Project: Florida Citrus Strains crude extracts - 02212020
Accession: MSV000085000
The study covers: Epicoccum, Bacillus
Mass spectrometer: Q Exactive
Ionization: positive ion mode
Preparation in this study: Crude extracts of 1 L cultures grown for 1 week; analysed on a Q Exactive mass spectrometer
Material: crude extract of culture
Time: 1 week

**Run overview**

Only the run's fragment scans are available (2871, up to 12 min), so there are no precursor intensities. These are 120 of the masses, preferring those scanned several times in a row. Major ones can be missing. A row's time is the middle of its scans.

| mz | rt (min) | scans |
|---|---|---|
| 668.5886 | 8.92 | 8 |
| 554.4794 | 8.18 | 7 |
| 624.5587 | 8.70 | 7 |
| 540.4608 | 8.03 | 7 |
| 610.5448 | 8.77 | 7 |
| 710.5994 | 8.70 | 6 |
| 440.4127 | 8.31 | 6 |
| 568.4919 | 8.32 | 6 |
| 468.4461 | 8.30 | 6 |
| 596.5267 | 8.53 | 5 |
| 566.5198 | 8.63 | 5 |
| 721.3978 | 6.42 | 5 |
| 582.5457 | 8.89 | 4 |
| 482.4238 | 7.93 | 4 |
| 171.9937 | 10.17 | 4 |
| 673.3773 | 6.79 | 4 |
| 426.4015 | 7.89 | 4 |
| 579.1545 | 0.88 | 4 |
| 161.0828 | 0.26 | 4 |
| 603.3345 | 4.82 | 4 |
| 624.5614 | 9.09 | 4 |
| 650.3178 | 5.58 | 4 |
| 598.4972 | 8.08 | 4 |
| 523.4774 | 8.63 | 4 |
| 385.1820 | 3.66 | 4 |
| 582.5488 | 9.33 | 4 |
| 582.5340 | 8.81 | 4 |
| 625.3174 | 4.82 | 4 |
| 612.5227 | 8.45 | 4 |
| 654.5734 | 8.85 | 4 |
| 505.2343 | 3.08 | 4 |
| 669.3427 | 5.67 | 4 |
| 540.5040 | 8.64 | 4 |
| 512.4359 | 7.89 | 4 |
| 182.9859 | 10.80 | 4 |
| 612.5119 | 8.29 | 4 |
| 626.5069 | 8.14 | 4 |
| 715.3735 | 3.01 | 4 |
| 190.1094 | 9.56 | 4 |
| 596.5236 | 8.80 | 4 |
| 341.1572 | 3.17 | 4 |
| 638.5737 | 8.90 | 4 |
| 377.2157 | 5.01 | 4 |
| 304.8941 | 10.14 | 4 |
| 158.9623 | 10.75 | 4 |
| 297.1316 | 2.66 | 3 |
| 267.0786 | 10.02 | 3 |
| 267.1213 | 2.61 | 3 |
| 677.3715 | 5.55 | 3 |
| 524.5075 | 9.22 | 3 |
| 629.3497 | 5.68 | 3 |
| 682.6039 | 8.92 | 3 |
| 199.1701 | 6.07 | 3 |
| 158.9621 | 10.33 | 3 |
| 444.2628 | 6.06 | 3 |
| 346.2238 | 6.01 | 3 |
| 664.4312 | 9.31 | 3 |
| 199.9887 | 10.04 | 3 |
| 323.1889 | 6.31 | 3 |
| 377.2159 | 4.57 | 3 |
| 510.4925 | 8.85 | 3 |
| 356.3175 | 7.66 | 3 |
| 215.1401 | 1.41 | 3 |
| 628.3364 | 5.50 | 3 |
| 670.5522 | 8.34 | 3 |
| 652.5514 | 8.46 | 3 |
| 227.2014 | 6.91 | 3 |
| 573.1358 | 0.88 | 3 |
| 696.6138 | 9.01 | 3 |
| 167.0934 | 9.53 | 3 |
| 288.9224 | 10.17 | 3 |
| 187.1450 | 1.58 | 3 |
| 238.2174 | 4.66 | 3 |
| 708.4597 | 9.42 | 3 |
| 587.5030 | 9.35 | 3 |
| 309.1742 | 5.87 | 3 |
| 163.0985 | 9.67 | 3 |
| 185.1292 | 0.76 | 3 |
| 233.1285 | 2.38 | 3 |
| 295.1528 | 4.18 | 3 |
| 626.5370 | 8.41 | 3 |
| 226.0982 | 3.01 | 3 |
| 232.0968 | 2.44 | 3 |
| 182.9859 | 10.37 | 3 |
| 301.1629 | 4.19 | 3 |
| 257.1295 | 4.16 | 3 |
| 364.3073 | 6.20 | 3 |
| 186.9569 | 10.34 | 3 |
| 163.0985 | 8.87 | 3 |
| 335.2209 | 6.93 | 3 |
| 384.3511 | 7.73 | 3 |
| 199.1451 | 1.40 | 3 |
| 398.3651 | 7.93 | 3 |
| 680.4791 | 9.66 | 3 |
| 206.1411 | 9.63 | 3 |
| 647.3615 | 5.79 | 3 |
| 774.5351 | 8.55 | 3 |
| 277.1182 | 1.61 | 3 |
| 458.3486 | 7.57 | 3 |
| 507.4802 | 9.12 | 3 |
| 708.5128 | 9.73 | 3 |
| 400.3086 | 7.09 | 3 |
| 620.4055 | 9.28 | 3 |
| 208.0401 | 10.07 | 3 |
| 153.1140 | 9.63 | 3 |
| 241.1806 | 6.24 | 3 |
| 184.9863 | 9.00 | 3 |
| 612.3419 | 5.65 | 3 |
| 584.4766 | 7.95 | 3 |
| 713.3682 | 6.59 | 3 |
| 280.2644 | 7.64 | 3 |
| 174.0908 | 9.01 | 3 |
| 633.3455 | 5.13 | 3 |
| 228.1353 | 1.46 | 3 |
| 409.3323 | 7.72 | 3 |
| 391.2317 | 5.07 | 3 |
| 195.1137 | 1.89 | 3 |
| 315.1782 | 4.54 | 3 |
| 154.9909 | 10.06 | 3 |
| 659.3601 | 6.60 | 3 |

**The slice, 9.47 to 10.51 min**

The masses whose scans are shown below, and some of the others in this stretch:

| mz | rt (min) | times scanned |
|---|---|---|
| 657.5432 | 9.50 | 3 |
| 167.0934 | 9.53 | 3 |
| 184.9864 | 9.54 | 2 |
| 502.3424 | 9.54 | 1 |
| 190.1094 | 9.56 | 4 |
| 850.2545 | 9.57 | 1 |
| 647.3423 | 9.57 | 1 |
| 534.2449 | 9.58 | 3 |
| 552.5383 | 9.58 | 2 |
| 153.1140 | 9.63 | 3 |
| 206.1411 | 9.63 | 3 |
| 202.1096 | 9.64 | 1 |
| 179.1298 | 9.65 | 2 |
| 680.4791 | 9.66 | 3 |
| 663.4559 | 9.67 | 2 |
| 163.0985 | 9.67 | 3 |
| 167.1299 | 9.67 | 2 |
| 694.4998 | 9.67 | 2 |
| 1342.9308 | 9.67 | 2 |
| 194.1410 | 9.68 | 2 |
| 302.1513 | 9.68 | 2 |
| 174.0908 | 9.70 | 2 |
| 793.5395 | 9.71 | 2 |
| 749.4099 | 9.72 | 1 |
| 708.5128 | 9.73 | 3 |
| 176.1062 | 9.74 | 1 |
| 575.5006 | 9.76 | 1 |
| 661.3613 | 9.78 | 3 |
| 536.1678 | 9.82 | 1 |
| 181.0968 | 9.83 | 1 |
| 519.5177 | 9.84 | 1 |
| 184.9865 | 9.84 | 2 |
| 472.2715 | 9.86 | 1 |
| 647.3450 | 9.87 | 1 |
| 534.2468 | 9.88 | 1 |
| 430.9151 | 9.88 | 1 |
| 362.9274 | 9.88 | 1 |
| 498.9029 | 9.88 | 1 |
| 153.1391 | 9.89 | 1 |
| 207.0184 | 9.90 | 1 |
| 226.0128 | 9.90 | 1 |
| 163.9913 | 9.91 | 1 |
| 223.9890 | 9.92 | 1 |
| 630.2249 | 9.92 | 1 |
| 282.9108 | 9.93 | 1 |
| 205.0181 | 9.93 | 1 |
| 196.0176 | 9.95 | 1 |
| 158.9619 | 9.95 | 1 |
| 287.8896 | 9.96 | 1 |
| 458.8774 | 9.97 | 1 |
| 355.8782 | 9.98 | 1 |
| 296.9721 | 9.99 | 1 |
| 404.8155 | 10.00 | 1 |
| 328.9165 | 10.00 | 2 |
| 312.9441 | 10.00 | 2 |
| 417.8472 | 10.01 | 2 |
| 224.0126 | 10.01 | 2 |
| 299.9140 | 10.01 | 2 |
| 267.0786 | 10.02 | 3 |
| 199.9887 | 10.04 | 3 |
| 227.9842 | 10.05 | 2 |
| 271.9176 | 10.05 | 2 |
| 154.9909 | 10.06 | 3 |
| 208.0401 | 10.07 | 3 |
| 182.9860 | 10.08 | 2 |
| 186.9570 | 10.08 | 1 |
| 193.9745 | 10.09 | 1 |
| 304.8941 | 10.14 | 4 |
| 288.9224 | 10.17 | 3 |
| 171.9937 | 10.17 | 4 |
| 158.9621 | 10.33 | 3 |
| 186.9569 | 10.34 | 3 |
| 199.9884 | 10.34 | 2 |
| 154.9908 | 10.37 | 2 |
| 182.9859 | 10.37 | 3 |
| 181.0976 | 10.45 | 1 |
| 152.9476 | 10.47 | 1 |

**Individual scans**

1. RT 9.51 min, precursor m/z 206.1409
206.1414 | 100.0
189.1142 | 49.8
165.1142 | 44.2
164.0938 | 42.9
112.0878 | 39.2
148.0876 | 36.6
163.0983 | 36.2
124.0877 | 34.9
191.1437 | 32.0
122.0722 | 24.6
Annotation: Ion formula C10H16N5+; adduct and structure open. Confidence 0.97.
Peak assignments:
  206.1414 C10H16N5+ precursor
  189.1142 C10H13N4+ (loss of NH3)
  165.1142 C8H13N4+ (loss of C2H3N)
  164.0938 C7H10N5+ (loss of C3H6)
  163.0983 C8H11N4+ (loss of C2H5N)
  148.0876 C8H10N3+ (loss of C2H6N2)
  124.0877 C6H10N3+ (loss of C4H6N2)
  122.0722 C6H8N3+ (loss of C4H8N2)
  112.0878 C5H10N3+ (loss of C5H6N2)

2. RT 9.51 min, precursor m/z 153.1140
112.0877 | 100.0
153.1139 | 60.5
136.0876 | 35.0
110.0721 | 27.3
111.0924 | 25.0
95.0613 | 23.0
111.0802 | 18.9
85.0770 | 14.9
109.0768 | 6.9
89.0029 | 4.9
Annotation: Ion formula C7H13N4+; adduct and structure open. Confidence 1.00.
Peak assignments:
  153.1139 C7H13N4+ precursor
  136.0876 C7H10N3+ (loss of NH3)
  112.0877 C5H10N3+ (loss of C2H3N)
  111.0924 C6H11N2+ (loss of CH2N2)
  110.0721 C5H8N3+ (loss of C2H5N)
  109.0768 C6H9N2+ (loss of CH4N2)
  95.0613 C5H7N2+ (loss of C2H6N2)
  85.0770 C4H9N2+ (loss of C3H4N2)

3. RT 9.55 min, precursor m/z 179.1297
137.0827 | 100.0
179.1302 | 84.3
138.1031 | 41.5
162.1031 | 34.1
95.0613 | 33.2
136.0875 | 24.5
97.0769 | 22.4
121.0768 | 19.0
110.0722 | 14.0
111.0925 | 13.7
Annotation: Ion formula C9H15N4+; adduct and structure open. Confidence 0.99.
Peak assignments:
  179.1302 C9H15N4+ precursor
  162.1031 C9H12N3+ (loss of NH3)
  138.1031 C7H12N3+ (loss of C2H3N)
  137.0827 C6H9N4+ (loss of C3H6)
  136.0875 C7H10N3+ (loss of C2H5N)
  121.0768 C7H9N2+ (loss of C2H6N2)
  111.0925 C6H11N2+ (loss of C3H4N2)
  110.0722 C5H8N3+ (loss of C4H7N)
  97.0769 C5H9N2+ (loss of C4H6N2)
  95.0613 C5H7N2+ (loss of C4H8N2)

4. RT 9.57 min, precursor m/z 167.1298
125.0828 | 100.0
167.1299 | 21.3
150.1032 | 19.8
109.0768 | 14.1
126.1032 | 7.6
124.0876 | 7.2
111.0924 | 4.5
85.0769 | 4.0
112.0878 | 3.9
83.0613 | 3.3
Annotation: Ion formula C8H15N4+; adduct and structure open. Confidence 1.00.
Peak assignments:
  167.1299 C8H15N4+ precursor
  150.1032 C8H12N3+ (loss of NH3)
  126.1032 C6H12N3+ (loss of C2H3N)
  125.0828 C5H9N4+ (loss of C3H6)
  124.0876 C6H10N3+ (loss of C2H5N)
  111.0924 C6H11N2+ (loss of C2H4N2)
  109.0768 C6H9N2+ (loss of C2H6N2)
  85.0769 C4H9N2+ (loss of C4H6N2)

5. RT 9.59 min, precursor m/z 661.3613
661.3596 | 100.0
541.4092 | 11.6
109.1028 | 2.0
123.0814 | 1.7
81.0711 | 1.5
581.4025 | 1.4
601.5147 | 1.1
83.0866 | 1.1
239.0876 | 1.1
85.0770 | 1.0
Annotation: By mass alone: 123.0814 C8H11O+, 85.0770 C4H9N2+.

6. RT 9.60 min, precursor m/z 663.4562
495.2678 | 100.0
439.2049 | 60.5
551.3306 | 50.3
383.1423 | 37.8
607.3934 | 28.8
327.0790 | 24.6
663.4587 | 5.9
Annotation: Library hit: Tris(2,4-di-tert-butylphenyl)phosphate; C42H63O4P; [M+H]+; CC(C)(C)c1ccc(OP(=O)(Oc2ccc(C(C)(C)C)cc2C(C)(C)C)Oc2ccc(C(C)(C)C)cc2C(C)(C)C)c(C(C)(C)C)c1. (Organic acids and derivatives / Organic phosphoric acids and derivatives).
Peak assignments:
  663.4587 C42H64O4P+ precursor
  607.3934 C38H56O4P+ (loss of C4H8)
  551.3306 C34H48O4P+ (loss of C8H16)
  495.2678 C30H40O4P+ (loss of C12H24)
  439.2049 C26H32O4P+
  383.1423 C22H24O4P+

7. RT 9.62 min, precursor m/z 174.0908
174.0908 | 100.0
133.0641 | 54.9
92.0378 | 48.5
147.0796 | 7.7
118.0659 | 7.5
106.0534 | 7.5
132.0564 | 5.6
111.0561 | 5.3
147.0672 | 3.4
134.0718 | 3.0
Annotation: Neutral losses: HCN to 147.0796. By mass alone: 147.0672 C7H7N4+, 134.0718 C7H8N3+, 132.0564 C7H6N3+, 118.0659 C8H8N+.

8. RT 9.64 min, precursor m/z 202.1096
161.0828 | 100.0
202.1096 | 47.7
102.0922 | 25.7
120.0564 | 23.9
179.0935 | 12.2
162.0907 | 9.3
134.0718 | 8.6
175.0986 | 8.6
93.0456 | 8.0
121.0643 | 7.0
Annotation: Ion formula C10H12N5+; adduct and structure open. Confidence 0.99.
Peak assignments:
  202.1096 C10H12N5+ precursor
  175.0986 C9H11N4+ (loss of HCN)
  161.0828 C8H9N4+ (loss of C2H3N)
  134.0718 C7H8N3+ (loss of C3H4N2)
  120.0564 C6H6N3+ (loss of C4H6N2)
  93.0456 C5H5N2+ (loss of C5H7N3)

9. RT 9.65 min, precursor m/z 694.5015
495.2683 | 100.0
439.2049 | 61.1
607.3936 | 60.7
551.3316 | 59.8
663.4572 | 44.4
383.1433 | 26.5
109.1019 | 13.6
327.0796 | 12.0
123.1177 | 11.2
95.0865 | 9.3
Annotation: By mass alone: 123.1177 C9H15+, 109.1019 C8H13+, 95.0865 C7H11+.

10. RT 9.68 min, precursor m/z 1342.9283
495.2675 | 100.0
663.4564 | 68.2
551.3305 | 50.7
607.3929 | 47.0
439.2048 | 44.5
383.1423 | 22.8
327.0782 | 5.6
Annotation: Appears at about the same time as scan 6, and the two masses fit one molecule, C42H63O4P, as [M+H]+ there and [2M+NH4]+ here. [2M+NH4]+ of C42H63O4P, probably Tris(2,4-di-tert-butylphenyl)phosphate, CC(C)(C)c1ccc(OP(=O)(Oc2ccc(C(C)(C)C)cc2C(C)(C)C)Oc2ccc(C(C)(C)C)cc2C(C)(C)C)c(C(C)(C)C)c1. This ion alone may not settle the call. Confidence 0.73.
Peak assignments:
  383.1423 C22H24O4P+
  327.0782 C11H21O7P2+

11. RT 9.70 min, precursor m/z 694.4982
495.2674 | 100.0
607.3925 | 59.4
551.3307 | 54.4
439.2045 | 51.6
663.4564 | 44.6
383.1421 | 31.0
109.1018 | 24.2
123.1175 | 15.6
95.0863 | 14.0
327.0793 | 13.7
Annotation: Neutral losses: CH5N to 663.4564. By mass alone: 123.1175 C9H15+, 109.1018 C8H13+, 95.0863 C7H11+.

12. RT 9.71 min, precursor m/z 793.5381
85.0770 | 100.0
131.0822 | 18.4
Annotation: By mass alone: 131.0822 C5H11N2O2+, 85.0770 C4H9N2+.

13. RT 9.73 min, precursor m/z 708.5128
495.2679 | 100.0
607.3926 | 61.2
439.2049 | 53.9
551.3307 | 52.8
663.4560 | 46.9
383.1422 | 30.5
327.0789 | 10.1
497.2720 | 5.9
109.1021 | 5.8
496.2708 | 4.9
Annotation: Neutral losses: C2H7N to 663.4560. By mass alone: 109.1021 C8H13+. Tentative formulas, best first: C46H66N3O3+, score 0.15.

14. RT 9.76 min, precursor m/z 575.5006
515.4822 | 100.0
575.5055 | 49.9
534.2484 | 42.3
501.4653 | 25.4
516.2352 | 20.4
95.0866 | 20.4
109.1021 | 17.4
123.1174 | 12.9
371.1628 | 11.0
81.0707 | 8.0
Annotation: By mass alone: 123.1174 C9H15+, 109.1021 C8H13+, 95.0866 C7H11+, 81.0707 C6H9+.

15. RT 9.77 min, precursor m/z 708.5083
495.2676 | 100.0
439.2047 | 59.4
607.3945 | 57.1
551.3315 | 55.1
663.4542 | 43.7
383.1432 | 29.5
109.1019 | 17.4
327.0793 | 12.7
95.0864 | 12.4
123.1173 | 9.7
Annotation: By mass alone: 123.1173 C9H15+, 109.1019 C8H13+, 95.0864 C7H11+.

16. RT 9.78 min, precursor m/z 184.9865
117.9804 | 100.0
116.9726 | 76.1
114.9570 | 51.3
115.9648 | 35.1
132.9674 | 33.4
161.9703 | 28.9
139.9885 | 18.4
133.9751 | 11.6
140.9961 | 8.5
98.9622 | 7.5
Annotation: Likely inorganic or metal-containing ion. Confidence 0.80.

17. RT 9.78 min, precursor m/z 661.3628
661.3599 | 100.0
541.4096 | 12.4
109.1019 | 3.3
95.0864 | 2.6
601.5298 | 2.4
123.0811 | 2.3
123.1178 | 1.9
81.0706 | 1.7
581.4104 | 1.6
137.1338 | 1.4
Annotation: By mass alone: 137.1338 C10H17+, 123.1178 C9H15+, 123.0811 C8H11O+, 109.1019 C8H13+, 95.0864 C7H11+, 81.0706 C6H9+.

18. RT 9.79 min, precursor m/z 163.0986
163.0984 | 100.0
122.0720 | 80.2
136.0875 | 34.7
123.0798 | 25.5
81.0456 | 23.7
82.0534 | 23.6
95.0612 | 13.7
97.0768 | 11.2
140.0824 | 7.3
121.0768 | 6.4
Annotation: Ion formula C8H11N4+; adduct and structure open. Confidence 1.00.
Peak assignments:
  163.0984 C8H11N4+ precursor
  136.0875 C7H10N3+ (loss of HCN)
  123.0798 C6H9N3+•
  122.0720 C6H8N3+ (loss of C2H3N)
  121.0768 C7H9N2+ (loss of CH2N2)
  97.0768 C5H9N2+ (loss of C3H2N2)
  95.0612 C5H7N2+ (loss of C3H4N2)
  81.0456 C4H5N2+ (loss of C4H6N2)

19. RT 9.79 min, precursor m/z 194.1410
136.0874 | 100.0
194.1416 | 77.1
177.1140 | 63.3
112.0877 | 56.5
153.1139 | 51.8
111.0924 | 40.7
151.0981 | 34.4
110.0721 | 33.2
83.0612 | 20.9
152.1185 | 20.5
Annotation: Ion formula C9H16N5+; adduct and structure open. Confidence 1.00.
Peak assignments:
  194.1416 C9H16N5+ precursor
  153.1139 C7H13N4+ (loss of C2H3N)
  152.1185 C8H14N3+ (loss of CH2N2)
  151.0981 C7H11N4+ (loss of C2H5N)
  136.0874 C7H10N3+ (loss of C2H6N2)
  112.0877 C5H10N3+ (loss of C4H6N2)
  111.0924 C6H11N2+ (loss of C3H5N3)
  110.0721 C5H8N3+ (loss of C4H8N2)
  83.0612 C4H7N2+ (loss of C5H9N3)

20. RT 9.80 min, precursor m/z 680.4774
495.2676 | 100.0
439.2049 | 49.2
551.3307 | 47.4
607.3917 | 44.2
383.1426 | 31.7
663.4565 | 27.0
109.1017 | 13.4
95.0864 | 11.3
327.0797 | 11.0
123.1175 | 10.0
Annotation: By mass alone: 123.1175 C9H15+, 109.1017 C8H13+, 95.0864 C7H11+.

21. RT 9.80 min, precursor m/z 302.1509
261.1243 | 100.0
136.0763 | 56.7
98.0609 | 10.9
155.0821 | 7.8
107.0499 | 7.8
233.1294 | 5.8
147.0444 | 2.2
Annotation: Tentative composition C16H20N3O3+. Confidence 0.51.
Peak assignments:
  261.1243 C14H17N2O3+ (loss of C2H3N)
  233.1294 C13H17N2O2+ (loss of C3H3NO)
  155.0821 C7H11N2O2+ (loss of C9H9NO)
  136.0763 C8H10NO+ (loss of C8H10N2O2)
  107.0499 C7H7O+ (loss of C9H13N3O2)
  98.0609 C5H8NO+

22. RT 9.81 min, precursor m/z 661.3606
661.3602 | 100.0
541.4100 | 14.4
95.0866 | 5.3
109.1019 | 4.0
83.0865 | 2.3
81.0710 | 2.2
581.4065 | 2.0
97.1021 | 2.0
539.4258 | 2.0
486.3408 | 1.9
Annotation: By mass alone: 109.1019 C8H13+, 97.1021 C7H13+, 95.0866 C7H11+, 83.0865 C6H11+.

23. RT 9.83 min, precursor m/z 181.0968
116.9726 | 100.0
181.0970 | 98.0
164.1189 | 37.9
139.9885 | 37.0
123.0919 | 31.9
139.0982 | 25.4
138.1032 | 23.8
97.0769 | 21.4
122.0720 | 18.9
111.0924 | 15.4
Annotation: By mass alone: 139.0982 C6H11N4+, 123.0919 C7H11N2+, 122.0720 C6H8N3+, 111.0924 C6H11N2+, 97.0769 C5H9N2+.

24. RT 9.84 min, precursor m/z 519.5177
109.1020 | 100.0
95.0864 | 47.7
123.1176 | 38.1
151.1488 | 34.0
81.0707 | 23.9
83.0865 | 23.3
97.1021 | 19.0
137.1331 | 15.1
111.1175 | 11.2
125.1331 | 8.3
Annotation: By mass alone: 151.1488 C11H19+, 137.1331 C10H17+, 125.1331 C9H17+, 123.1176 C9H15+, 111.1175 C8H15+, 109.1020 C8H13+, 97.1021 C7H13+, 95.0864 C7H11+, 83.0865 C6H11+, 81.0707 C6H9+.

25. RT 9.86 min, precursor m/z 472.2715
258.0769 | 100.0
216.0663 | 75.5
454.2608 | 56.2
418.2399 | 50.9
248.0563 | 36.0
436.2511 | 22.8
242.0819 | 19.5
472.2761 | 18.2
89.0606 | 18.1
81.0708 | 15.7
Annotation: Ion formula C27H38NO6+; adduct and structure open. Confidence 1.00.
Peak assignments:
  472.2761 C27H38NO6+ precursor
  454.2608 C27H36NO5+ (loss of H2O)
  436.2511 C27H34NO4+ (loss of 2 H2O)
  418.2399 C27H32NO3+ (loss of 3 H2O)
  258.0769 C14H12NO4+
  248.0563 C12H10NO5+
  242.0819 C14H12NO3+
  216.0663 C12H10NO3+
  81.0708 C6H9+

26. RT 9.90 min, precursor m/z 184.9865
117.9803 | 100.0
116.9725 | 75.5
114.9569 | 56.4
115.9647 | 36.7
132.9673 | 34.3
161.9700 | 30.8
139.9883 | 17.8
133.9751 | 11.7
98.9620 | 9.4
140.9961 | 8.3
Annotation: Likely inorganic or metal-containing ion. Confidence 0.80.

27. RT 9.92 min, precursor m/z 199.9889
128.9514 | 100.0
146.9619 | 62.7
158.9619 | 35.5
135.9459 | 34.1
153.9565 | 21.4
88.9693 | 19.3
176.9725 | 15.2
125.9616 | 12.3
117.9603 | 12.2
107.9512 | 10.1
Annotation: Likely inorganic or metal-containing ion. Confidence 0.80.

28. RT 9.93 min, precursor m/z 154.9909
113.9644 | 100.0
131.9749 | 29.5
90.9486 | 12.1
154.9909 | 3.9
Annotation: Likely inorganic or metal-containing ion. Confidence 0.80.

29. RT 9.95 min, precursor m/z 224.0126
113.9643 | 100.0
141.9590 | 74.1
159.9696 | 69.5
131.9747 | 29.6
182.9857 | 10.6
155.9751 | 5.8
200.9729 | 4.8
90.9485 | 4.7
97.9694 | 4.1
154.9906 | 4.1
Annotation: Likely inorganic or metal-containing ion. Confidence 0.80.

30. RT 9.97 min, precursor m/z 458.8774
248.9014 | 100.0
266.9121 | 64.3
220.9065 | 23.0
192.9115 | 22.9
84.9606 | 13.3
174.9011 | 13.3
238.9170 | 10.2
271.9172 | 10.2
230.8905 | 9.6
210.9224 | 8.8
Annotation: Likely inorganic or metal-containing ion. Confidence 0.80.

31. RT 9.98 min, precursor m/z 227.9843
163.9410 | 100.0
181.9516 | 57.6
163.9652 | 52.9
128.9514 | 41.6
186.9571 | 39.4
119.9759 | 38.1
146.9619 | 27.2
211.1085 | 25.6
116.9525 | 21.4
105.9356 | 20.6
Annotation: Likely inorganic or metal-containing ion. Confidence 0.80.

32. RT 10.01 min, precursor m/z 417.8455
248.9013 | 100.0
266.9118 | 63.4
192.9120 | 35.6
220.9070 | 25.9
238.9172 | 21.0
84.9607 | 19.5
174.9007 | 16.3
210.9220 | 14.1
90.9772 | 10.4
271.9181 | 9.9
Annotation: Likely inorganic or metal-containing ion. Confidence 0.80.

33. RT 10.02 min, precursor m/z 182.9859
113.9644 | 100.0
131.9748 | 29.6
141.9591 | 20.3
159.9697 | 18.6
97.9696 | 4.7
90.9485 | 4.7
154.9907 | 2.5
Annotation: Likely inorganic or metal-containing ion. Confidence 0.80.

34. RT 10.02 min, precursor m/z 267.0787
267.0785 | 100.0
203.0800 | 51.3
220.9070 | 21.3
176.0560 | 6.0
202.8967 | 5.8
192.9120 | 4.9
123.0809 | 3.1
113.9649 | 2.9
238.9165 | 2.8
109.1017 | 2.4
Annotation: Tentative composition C10H16N2NaO3S+. Confidence 0.66.
Chance of each structure for C10H16N2O3S [M+Na]+:
  28% Cyclo(L-Pro-OMet), C[S+]([O-])CCC1NC(=O)C2CCCN2C1=O
  72% none of these
Peak assignments:
  267.0785 C10H16N2NaO3S+ precursor
  203.0800 C9H12N2NaO2+ (loss of CH4OS)
  176.0560 C7H9N2NaO2+•
  123.0809 C8H11O+ (loss of C2H5N2NaO2S)
  113.9649 C3NO2S+ (loss of C7H16NNaO)
  109.1017 C8H13+ (loss of C2H3N2NaO3S)

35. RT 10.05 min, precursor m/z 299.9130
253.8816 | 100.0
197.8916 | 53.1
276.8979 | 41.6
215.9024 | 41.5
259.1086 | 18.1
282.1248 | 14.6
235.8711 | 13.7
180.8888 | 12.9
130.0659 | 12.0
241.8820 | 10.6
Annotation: Likely inorganic or metal-containing ion. Confidence 0.80.

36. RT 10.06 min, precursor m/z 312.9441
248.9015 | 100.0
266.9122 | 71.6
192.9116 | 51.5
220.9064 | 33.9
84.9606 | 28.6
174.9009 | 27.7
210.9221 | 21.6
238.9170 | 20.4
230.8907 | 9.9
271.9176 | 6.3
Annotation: Likely inorganic or metal-containing ion. Confidence 0.80.

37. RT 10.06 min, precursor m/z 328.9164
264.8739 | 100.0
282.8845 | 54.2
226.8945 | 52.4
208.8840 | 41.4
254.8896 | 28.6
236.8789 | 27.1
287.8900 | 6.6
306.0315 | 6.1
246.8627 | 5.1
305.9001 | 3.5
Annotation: Likely inorganic or metal-containing ion. Confidence 0.80.

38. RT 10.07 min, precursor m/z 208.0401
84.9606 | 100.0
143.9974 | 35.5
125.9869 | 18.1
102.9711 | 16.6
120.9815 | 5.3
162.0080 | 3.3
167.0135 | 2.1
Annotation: Likely calcium adduct ion: CaC7H10N3O2+. Confidence 0.80.

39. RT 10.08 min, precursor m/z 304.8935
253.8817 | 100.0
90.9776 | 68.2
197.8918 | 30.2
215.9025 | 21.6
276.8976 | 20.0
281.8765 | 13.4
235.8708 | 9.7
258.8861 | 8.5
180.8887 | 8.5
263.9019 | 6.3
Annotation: Likely inorganic or metal-containing ion. Confidence 0.80.

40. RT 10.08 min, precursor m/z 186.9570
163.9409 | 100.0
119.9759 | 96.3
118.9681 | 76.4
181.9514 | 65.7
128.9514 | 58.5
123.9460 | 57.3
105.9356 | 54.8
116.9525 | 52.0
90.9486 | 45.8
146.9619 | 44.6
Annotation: Likely inorganic or metal-containing ion. Confidence 0.80.

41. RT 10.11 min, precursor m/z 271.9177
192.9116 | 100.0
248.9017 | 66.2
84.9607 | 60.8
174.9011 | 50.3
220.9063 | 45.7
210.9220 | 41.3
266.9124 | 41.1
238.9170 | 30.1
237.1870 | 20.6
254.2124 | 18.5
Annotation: Likely inorganic or metal-containing ion. Confidence 0.80.

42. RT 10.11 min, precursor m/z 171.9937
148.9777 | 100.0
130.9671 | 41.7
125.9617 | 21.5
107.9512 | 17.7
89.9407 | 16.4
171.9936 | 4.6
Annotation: Likely inorganic or metal-containing ion. Confidence 0.80.

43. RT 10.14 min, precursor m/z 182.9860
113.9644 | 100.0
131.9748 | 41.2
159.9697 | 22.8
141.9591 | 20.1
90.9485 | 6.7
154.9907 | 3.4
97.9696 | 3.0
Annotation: Likely inorganic or metal-containing ion. Confidence 0.80.

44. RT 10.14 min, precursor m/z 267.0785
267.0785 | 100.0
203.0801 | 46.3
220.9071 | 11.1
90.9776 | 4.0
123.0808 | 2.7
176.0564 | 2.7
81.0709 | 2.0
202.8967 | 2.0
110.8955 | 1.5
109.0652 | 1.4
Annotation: [M+Na]+ of C10H16N2O3S; a weak lead is Cyclo(L-Pro-OMet), C[S+]([O-])CCC1NC(=O)C2CCCN2C1=O or something close to it. Confidence 0.57. Class: Carboxylic acids and derivatives. This ion alone may not settle the call.
Peak assignments:
  267.0785 C10H16N2NaO3S+ precursor
  203.0801 C9H12N2NaO2+ (loss of CH4OS)
  123.0808 C8H11O+ (loss of C2H5N2NaO2S)
  81.0709 C6H9+ (loss of C4H7N2NaO3S)

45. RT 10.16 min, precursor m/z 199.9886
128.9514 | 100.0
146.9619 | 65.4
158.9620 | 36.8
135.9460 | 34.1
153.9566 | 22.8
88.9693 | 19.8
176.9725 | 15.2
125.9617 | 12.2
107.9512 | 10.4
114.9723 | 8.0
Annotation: Likely inorganic or metal-containing ion. Confidence 0.80.

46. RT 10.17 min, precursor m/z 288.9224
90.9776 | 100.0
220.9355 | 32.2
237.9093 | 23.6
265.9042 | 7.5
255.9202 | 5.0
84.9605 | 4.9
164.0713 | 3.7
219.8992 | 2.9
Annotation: Likely inorganic or metal-containing ion. Confidence 0.80.

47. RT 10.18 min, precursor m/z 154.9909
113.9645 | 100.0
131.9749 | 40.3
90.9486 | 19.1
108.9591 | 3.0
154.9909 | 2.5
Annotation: Likely inorganic or metal-containing ion. Confidence 0.80.

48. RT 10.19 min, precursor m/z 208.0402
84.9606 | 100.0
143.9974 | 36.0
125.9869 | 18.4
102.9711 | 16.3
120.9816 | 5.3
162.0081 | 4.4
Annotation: Likely calcium adduct ion: CaC7H10N3O2+. Confidence 0.80.

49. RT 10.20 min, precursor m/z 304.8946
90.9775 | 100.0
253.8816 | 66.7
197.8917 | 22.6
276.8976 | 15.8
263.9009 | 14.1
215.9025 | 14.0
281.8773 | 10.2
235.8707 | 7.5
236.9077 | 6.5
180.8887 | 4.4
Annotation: Likely inorganic or metal-containing ion. Confidence 0.80.

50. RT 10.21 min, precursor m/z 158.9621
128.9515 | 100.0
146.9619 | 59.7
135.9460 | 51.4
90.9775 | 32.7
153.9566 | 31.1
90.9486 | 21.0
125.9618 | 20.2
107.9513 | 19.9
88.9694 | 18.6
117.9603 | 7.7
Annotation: Likely salt cluster ion. Confidence 0.80.

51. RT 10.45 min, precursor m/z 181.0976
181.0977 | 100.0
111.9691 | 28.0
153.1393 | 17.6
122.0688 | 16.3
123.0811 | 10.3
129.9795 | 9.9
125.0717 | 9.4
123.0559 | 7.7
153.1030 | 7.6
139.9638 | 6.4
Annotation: Tentative composition C9H13N2O2+. This spectrum alone may not be enough to confirm it.

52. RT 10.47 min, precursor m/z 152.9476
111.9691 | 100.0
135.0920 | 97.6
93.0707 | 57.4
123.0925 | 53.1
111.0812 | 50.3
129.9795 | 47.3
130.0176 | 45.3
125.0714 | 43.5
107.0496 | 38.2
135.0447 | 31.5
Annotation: No confident match or formula.

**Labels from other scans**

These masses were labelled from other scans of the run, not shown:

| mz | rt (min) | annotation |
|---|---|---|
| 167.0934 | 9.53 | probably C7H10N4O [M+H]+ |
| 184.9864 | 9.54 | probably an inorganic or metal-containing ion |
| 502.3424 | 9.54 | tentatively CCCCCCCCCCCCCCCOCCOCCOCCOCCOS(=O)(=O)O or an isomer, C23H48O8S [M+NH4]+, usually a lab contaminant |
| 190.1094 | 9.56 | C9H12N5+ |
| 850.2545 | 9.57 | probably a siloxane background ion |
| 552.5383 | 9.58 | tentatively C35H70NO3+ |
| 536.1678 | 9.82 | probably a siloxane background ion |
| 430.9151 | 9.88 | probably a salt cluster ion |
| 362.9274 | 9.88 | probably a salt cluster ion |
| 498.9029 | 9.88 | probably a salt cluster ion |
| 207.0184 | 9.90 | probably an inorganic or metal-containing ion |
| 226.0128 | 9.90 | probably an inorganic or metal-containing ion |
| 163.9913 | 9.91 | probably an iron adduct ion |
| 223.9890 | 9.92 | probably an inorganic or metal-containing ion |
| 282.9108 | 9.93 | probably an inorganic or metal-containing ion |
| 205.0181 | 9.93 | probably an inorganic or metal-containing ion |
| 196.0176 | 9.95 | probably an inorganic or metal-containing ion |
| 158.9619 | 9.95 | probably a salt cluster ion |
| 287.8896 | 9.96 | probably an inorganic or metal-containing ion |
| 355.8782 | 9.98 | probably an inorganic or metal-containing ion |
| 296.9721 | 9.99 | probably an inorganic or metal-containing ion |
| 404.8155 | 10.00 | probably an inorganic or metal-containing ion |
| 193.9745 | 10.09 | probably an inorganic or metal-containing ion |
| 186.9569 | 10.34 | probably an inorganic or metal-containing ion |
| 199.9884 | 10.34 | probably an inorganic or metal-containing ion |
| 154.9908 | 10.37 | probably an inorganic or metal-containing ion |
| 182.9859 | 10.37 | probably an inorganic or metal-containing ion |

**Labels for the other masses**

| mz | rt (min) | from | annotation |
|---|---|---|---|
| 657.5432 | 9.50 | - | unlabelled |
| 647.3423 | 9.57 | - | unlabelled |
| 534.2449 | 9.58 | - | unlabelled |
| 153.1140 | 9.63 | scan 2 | C7H13N4+ |
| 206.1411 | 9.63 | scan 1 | C10H16N5+ |
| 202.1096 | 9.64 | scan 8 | C10H12N5+ |
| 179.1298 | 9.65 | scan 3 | C9H15N4+ |
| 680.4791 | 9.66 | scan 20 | unlabelled |
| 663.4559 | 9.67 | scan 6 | putatively Tris(2,4-di-tert-butylphenyl)phosphate, C42H63O4P [M+H]+, usually a lab contaminant |
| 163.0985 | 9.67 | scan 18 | C8H11N4+ |
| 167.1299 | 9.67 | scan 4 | C8H15N4+ |
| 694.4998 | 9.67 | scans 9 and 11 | unlabelled |
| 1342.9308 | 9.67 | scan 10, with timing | probably [2M+NH4]+ of the molecule that gives 663.4559 (putatively Tris(2,4-di-tert-butylphenyl)phosphate), usually a lab contaminant |
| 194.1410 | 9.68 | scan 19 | C9H16N5+ |
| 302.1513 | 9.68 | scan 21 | tentatively C16H20N3O3+ |
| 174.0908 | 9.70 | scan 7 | unlabelled |
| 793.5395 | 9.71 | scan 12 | unlabelled |
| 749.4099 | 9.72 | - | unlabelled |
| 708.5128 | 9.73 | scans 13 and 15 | unlabelled |
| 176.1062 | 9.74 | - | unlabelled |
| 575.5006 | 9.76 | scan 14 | unlabelled |
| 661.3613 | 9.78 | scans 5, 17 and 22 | unlabelled |
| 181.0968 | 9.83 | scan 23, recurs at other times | unlabelled (perhaps background, or a peak's tail) |
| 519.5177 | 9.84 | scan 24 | unlabelled |
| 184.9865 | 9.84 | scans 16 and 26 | probably an inorganic or metal-containing ion |
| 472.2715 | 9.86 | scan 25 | C27H38NO6+ |
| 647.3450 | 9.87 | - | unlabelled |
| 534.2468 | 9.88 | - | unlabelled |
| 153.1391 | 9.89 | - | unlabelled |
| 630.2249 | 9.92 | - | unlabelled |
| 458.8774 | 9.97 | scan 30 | probably an inorganic or metal-containing ion |
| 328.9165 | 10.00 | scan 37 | probably an inorganic or metal-containing ion |
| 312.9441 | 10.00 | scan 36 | probably an inorganic or metal-containing ion |
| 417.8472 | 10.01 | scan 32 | probably an inorganic or metal-containing ion |
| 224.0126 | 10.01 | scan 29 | probably an inorganic or metal-containing ion |
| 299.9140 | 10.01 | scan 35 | probably an inorganic or metal-containing ion |
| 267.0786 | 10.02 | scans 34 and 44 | tentatively Cyclo(L-Pro-OMet) or an isomer, C10H16N2O3S [M+Na]+ |
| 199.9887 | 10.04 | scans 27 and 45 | probably an inorganic or metal-containing ion |
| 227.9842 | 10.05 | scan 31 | probably an inorganic or metal-containing ion |
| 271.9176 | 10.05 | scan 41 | probably an inorganic or metal-containing ion |
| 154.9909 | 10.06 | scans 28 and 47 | probably an inorganic or metal-containing ion |
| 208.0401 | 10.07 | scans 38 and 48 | probably a calcium adduct ion |
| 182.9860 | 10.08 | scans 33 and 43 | probably an inorganic or metal-containing ion |
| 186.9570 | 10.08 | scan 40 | probably an inorganic or metal-containing ion |
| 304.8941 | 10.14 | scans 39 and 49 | probably an inorganic or metal-containing ion |
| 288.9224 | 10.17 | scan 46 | probably an inorganic or metal-containing ion |
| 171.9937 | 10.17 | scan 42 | probably an inorganic or metal-containing ion |
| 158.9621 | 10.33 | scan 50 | probably a salt cluster ion |
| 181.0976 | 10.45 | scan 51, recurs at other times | tentatively C9H13N2O2+ (perhaps background, or a peak's tail) |
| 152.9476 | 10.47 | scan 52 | unlabelled |

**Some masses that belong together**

- At 9.67 min, 2 masses probably come from one molecule, putatively Tris(2,4-di-tert-butylphenyl)phosphate (C42H63O4P), usually a lab contaminant: 663.4559 [M+H]+ and 1342.9308 [2M+NH4]+.